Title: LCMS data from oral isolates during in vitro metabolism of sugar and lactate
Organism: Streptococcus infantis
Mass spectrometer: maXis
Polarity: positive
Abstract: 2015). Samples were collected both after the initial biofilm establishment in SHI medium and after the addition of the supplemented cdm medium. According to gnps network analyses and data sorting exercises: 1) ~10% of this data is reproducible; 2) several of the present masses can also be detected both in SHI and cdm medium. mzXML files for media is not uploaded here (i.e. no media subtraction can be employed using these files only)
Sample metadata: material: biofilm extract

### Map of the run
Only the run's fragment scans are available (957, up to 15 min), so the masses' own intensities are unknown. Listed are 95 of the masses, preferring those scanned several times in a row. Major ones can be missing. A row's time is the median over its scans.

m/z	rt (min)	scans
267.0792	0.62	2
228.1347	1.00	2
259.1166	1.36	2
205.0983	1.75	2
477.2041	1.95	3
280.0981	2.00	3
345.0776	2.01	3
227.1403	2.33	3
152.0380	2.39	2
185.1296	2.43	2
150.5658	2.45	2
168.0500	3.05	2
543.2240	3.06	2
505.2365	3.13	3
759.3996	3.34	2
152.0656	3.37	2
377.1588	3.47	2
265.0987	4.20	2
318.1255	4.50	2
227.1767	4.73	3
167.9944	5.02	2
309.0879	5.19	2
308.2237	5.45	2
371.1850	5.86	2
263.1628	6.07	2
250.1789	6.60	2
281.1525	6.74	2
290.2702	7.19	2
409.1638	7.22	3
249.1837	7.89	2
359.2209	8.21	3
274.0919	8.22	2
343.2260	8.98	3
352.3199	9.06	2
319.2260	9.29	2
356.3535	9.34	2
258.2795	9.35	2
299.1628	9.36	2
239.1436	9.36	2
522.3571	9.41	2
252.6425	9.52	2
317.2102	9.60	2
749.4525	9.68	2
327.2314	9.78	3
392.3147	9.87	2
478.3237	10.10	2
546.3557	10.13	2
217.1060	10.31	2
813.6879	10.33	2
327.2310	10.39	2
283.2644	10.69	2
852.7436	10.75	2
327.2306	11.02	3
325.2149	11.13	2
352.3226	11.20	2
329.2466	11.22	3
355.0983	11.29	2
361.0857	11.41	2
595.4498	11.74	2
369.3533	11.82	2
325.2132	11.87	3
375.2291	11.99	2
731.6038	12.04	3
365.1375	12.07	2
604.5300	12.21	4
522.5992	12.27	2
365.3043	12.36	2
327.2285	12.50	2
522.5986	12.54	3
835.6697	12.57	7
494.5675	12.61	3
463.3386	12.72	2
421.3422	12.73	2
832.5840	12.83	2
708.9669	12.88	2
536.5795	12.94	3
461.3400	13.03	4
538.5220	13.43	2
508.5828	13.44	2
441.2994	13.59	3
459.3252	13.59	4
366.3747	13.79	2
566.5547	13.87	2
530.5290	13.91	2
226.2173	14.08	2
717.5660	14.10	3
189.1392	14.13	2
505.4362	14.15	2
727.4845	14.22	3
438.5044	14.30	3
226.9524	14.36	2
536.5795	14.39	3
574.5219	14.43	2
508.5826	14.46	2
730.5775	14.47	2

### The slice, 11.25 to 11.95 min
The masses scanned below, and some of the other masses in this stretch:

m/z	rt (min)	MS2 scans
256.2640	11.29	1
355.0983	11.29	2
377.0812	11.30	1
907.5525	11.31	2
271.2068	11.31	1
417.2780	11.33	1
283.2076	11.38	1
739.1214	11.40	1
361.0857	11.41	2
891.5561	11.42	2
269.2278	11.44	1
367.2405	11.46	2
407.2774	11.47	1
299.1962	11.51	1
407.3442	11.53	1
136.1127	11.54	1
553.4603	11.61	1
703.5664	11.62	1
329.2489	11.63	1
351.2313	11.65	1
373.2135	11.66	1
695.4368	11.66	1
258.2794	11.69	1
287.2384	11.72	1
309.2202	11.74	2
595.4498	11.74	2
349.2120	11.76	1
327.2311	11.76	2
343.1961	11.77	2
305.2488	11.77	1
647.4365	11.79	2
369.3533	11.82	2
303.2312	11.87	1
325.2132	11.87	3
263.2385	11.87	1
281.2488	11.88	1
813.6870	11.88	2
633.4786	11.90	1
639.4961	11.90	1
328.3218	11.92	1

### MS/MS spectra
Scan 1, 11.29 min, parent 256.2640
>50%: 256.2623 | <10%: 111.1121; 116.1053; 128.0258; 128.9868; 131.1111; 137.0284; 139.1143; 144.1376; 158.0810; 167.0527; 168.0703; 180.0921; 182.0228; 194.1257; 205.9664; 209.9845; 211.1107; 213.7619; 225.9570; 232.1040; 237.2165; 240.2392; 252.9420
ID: Tentative composition C16H34NO+. This scan alone may not settle the call.

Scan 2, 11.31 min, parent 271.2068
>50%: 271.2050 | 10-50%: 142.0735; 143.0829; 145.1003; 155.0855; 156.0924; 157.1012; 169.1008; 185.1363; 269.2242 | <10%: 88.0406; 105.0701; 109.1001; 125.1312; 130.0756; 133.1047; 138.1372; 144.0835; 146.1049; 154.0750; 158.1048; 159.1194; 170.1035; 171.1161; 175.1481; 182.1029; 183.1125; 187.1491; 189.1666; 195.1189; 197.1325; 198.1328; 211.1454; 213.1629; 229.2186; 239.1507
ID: Composition C19H27O+; not identified further. (p = 0.98).
Peak assignments:
105.0701 C8H9+
109.1001 C8H13+
125.1312 C9H17+
145.1003 C11H13+
155.0855 C12H11+
157.1012 C12H13+
169.1008 C13H13+
171.1161 C13H15+
175.1481 C13H19+ (loss of C6H8O)
187.1491 C14H19+ (loss of C5H8O)
197.1325 C15H17+ (loss of C4H10O)
211.1454 C16H19+ (loss of C3H8O)
213.1629 C16H21+ (loss of C3H6O)
271.2050 C19H27O+ precursor

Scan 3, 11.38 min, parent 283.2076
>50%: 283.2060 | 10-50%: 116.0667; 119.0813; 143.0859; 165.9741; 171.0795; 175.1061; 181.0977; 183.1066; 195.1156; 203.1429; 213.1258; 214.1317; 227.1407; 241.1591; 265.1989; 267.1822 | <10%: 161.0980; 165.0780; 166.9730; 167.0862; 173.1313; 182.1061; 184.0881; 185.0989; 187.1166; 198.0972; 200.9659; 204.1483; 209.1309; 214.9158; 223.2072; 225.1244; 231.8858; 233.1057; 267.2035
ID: Tentative composition C20H27O+.

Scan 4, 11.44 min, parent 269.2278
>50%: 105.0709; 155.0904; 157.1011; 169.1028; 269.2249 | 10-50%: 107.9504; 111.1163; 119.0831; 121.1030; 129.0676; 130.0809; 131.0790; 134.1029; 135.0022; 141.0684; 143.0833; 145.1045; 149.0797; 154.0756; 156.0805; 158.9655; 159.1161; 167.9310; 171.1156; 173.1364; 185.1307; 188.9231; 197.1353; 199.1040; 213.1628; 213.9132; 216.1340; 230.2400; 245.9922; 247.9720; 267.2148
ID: Tentative composition C20H29+. Some main peaks are unassigned, so the spectrum may be mixed.

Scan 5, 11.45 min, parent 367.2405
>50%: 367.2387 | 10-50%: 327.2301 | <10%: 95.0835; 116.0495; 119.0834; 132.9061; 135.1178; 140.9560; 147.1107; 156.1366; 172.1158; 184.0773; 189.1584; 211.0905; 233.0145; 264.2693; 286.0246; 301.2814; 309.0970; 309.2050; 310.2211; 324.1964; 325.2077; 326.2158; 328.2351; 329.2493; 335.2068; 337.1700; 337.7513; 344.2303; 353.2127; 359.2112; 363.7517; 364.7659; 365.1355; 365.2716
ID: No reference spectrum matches. No confident formula. Small ions: 147.1107 C6H15N2O2+, 135.1178 C10H15+.

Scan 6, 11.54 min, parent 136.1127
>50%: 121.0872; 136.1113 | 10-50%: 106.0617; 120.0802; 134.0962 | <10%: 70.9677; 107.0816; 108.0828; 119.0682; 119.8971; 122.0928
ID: Composition C9H14N+; not identified further. This scan alone may not settle the call. (p = 0.90).
Peak assignments:
120.0802 C8H10N+ (loss of CH4)
136.1113 C9H14N+ precursor

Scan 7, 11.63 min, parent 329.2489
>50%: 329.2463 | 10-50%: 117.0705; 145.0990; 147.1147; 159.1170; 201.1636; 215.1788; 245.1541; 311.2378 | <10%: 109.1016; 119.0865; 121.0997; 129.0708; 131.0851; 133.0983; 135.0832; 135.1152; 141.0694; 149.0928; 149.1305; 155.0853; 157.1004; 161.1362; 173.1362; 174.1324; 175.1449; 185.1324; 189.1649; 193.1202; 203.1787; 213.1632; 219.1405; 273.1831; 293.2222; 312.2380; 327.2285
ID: Composition C22H33O2+; not identified further. (p = 0.99).
Peak assignments:
109.1016 C8H13+
117.0705 C9H9+
119.0865 C9H11+
121.0997 C9H13+
129.0708 C10H9+
131.0851 C10H11+
135.1152 C10H15+
141.0694 C11H9+
145.0990 C11H13+
147.1147 C11H15+
149.1305 C11H17+
155.0853 C12H11+
157.1004 C12H13+
159.1170 C12H15+
185.1324 C14H17+
189.1649 C14H21+
193.1202 C12H17O2+
201.1636 C15H21+
203.1787 C15H23+
213.1632 C16H21+
215.1788 C16H23+
245.1541 C16H21O2+ (loss of C6H12)
273.1831 C18H25O2+ (loss of C4H8)
311.2378 C22H31O+ (loss of H2O)
329.2463 C22H33O2+ precursor

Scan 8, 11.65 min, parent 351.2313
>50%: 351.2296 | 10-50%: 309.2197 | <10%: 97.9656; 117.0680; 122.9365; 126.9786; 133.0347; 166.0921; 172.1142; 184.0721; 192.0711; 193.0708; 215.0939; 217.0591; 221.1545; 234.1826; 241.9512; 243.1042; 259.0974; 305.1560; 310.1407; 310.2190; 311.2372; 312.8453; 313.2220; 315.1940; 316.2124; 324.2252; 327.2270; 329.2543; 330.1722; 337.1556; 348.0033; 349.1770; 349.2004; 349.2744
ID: Tentative composition C22H32NaO2+. This ion alone may not settle the call.

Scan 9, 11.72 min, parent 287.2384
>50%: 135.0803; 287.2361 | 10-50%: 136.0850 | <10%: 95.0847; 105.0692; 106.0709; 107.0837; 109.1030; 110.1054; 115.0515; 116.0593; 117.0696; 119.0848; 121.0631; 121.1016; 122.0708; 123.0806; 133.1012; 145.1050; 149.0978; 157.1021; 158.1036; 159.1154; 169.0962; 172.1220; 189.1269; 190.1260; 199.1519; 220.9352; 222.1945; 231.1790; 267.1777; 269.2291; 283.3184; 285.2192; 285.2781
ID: Ion C20H31O+, likely [M+H]+ of C20H30O; structure open. (p = 0.82).
Peak assignments:
105.0692 C8H9+
117.0696 C9H9+
119.0848 C9H11+
121.0631 C8H9O+
121.1016 C9H13+
135.0803 C9H11O+
159.1154 C12H15+
287.2361 C20H31O+ precursor

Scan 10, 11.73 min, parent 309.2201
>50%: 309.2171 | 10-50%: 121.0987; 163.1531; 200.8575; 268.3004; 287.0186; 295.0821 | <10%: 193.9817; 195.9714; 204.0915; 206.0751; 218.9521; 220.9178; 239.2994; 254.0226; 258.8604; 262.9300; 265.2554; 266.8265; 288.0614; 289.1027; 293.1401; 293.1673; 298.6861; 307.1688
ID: Comes out with scan 9, and together they fit one molecule, C20H30O, as [M+H]+ there and [M+Na]+ here. That would make the ion C20H30NaO+.

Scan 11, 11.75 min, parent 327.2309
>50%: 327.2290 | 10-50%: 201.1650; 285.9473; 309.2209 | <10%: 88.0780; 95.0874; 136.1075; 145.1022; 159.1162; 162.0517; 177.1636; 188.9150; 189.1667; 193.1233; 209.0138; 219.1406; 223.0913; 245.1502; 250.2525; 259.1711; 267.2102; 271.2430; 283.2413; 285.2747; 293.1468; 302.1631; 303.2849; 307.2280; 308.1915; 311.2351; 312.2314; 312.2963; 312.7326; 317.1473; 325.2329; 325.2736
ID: Composition C20H32NaO2+; not identified further. This ion alone may not settle the call.

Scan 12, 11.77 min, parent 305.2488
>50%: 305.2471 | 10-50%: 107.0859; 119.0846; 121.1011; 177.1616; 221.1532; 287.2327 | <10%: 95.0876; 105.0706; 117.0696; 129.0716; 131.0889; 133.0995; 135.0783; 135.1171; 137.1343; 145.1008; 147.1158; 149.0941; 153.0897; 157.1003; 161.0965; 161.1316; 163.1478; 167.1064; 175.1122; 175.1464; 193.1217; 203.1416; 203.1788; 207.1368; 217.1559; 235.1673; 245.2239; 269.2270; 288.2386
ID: A weak lead: FA 20:4, C20H32O2, [M+H]+. (p = 0.58).
Peak assignments:
105.0706 C8H9+
107.0859 C8H11+
117.0696 C9H9+
119.0846 C9H11+
121.1011 C9H13+
133.0995 C10H13+
135.0783 C9H11O+
135.1171 C10H15+
145.1008 C11H13+
147.1158 C11H15+
149.0941 C10H13O+
153.0897 C9H13O2+
157.1003 C12H13+
161.0965 C11H13O+
161.1316 C12H17+
163.1478 C12H19+
167.1064 C10H15O2+
175.1122 C12H15O+
175.1464 C13H19+
177.1616 C13H21+
193.1217 C12H17O2+
203.1416 C14H19O+
203.1788 C15H23+
207.1368 C13H19O2+ (loss of C7H14)
217.1559 C15H21O+ (loss of C5H12O)
221.1532 C14H21O2+ (loss of C6H12)
235.1673 C15H23O2+ (loss of C5H10)
245.2239 C18H29+ (loss of C2H4O2)
269.2270 C20H29+ (loss of 2 H2O)
305.2471 C20H33O2+ precursor

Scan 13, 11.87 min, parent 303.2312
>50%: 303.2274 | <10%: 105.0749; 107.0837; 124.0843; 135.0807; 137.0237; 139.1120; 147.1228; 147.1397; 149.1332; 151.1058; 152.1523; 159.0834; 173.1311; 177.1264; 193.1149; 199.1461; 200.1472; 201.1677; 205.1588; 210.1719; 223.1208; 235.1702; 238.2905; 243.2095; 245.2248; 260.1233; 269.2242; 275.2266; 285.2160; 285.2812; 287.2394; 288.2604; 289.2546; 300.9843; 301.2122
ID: Tentative composition C20H31O2+. This scan alone may not settle the call.

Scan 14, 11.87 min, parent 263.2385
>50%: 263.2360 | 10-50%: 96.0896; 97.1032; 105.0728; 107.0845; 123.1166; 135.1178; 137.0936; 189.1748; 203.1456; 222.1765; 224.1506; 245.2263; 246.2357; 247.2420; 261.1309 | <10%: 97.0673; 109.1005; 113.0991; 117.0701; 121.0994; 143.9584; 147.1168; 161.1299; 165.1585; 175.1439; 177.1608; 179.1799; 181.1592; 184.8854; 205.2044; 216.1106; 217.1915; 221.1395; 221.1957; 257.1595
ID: Tentative composition C18H31O+.

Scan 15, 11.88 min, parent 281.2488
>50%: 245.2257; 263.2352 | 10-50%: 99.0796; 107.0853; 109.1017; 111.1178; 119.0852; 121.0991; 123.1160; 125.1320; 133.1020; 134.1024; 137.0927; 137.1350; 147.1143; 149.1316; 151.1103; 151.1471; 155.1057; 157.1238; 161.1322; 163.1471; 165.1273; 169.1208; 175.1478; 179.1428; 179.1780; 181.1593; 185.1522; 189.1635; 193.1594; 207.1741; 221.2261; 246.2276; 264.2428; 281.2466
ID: Probably FA 18:2, C18H32O2, as [M+H]+. (p = 0.80).
Peak assignments:
99.0796 C6H11O+
107.0853 C8H11+
109.1017 C8H13+
111.1178 C8H15+
119.0852 C9H11+
121.0991 C9H13+
123.1160 C9H15+
125.1320 C9H17+
133.1020 C10H13+
149.1316 C11H17+
151.1103 C10H15O+
151.1471 C11H19+
155.1057 C9H15O2+
157.1238 C9H17O2+
163.1471 C12H19+
165.1273 C11H17O+
169.1208 C10H17O2+
179.1428 C12H19O+
179.1780 C13H23+
181.1593 C12H21O+
185.1522 C11H21O2+ (loss of C7H12)
193.1594 C13H21O+ (loss of C5H12O)
207.1741 C14H23O+ (loss of C4H10O)
221.2261 C16H29+ (loss of C2H4O2)
245.2257 C18H29+ (loss of 2 H2O)
263.2352 C18H31O+ (loss of H2O)
281.2466 C18H33O2+ precursor

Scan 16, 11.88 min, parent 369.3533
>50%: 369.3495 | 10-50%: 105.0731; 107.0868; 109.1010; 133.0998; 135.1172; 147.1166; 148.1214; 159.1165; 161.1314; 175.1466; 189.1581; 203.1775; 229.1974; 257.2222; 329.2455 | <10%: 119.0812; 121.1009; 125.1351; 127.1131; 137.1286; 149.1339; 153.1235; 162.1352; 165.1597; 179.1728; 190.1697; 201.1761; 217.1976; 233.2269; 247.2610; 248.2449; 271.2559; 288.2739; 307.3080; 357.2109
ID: Composition C27H45+; not identified further.

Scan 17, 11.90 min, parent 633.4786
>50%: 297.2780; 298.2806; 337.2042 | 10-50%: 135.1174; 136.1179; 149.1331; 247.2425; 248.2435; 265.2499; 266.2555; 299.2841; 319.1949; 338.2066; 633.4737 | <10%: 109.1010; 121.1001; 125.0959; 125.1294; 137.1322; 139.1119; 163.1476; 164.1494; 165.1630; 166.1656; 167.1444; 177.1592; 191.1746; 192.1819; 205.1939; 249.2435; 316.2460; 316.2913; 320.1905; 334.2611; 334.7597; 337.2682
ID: Tentative composition C35H69O7S+. (p = 0.63).
Peak assignments:
109.1010 C8H13+
121.1001 C9H13+
125.0959 C8H13O+
135.1174 C10H15+
137.1322 C10H17+
139.1119 C9H15O+
149.1331 C11H17+
163.1476 C12H19+
165.1630 C12H21+
167.1444 C11H19O+
205.1939 C15H25+
247.2425 C18H31+
265.2499 C18H33O+
297.2780 C19H37O2+
319.1949 C16H31O4S+
633.4737 C35H69O7S+ precursor

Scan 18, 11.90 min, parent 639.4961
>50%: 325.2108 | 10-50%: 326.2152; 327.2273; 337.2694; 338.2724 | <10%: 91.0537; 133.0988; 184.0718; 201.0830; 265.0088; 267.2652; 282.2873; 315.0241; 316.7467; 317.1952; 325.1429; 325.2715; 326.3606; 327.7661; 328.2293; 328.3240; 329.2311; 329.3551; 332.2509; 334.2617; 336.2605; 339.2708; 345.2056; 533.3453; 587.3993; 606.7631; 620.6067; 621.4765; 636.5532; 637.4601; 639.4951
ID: Tentative composition C36H67N2O7+. (p = 0.55).
Peak assignments:
91.0537 C7H7+
325.1429 C20H21O4+
325.2108 C17H29N2O4+
325.2715 C20H37O3+
328.3240 C20H42NO2+
329.3551 C20H45N2O+
345.2056 C21H29O4+
621.4765 C36H65N2O6+ (loss of H2O)
639.4951 C36H67N2O7+ precursor
Ranked candidates for C36H66N2O7 [M+H]+:
CCCCCCCCCC=CCCCCCCCC(=O)OC(CCCCC)CCCCCC(=O)NCC(=O)NC(CO)C(=O)O 14%
not listed 86%

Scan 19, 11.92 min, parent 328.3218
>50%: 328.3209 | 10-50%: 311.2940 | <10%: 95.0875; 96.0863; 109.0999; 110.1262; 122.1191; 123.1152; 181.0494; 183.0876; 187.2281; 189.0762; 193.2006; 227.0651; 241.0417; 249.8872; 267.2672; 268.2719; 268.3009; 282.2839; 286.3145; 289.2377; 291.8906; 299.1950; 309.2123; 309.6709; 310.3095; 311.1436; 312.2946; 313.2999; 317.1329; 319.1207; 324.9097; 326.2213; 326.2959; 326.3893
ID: [M+H]+ of C20H41NO2; a weak lead is NAE 18:0, CCCCCCCCCCCCCCCCCC(=O)NCCO or something close to it. (p = 0.56).
Peak assignments:
109.0999 C8H13+
123.1152 C9H15+
267.2672 C18H35O+ (loss of C2H7NO)
268.3009 C18H38N+ (loss of C2H4O2)
310.3095 C20H40NO+ (loss of H2O)
311.2940 C20H39O2+ (loss of NH3)
328.3209 C20H42NO2+ precursor

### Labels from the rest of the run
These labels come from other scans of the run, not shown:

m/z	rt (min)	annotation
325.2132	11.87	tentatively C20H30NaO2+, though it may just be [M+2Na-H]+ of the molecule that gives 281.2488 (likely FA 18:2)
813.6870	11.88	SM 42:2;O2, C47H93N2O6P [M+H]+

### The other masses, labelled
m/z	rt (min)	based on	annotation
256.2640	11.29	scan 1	tentatively C16H34NO+
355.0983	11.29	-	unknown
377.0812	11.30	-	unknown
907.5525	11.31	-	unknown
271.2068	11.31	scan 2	C19H27O+
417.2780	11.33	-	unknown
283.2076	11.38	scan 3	tentatively C20H27O+
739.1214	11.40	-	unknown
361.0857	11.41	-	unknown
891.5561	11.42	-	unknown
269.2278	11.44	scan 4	tentatively C20H29+ (the spectrum may be mixed)
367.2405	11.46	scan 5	unknown
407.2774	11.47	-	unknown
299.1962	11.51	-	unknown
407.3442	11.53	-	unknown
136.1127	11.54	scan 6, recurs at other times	probably C9H14N+ (perhaps background, or a peak's tail)
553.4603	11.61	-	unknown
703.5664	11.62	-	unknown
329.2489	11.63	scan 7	C22H33O2+
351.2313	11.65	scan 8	tentatively C22H32NaO2+
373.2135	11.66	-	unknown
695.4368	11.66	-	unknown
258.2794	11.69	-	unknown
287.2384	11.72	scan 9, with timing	probably [M+H-H2O]+ of the molecule that gives 305.2488 (tentatively FA 20:4)
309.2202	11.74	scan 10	probably C20H30NaO+
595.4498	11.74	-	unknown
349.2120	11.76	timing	probably [M+2Na-H]+ of the molecule that gives 305.2488 (tentatively FA 20:4)
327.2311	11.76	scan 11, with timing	probably [M+Na]+ of the molecule that gives 305.2488 (tentatively FA 20:4)
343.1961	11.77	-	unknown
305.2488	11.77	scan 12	tentatively FA 20:4, C20H32O2 [M+H]+
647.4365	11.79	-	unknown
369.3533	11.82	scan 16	probably C27H45+
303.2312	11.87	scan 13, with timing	tentatively C20H31O2+, though it may just be [M+Na]+ of the molecule that gives 281.2488 (likely FA 18:2)
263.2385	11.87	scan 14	tentatively C18H31O+
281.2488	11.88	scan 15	likely FA 18:2, C18H32O2 [M+H]+
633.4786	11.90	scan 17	tentatively C35H69O7S+
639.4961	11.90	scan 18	tentatively C36H67N2O7+
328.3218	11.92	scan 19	tentatively NAE 18:0 or an isomer, C20H41NO2 [M+H]+

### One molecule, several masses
- At 11.77 min, 4 masses probably come from one molecule, tentatively FA 20:4 (C20H32O2): 305.2488 [M+H]+, 327.2311 [M+Na]+, 287.2384 [M+H-H2O]+ and 349.2120 [M+2Na-H]+.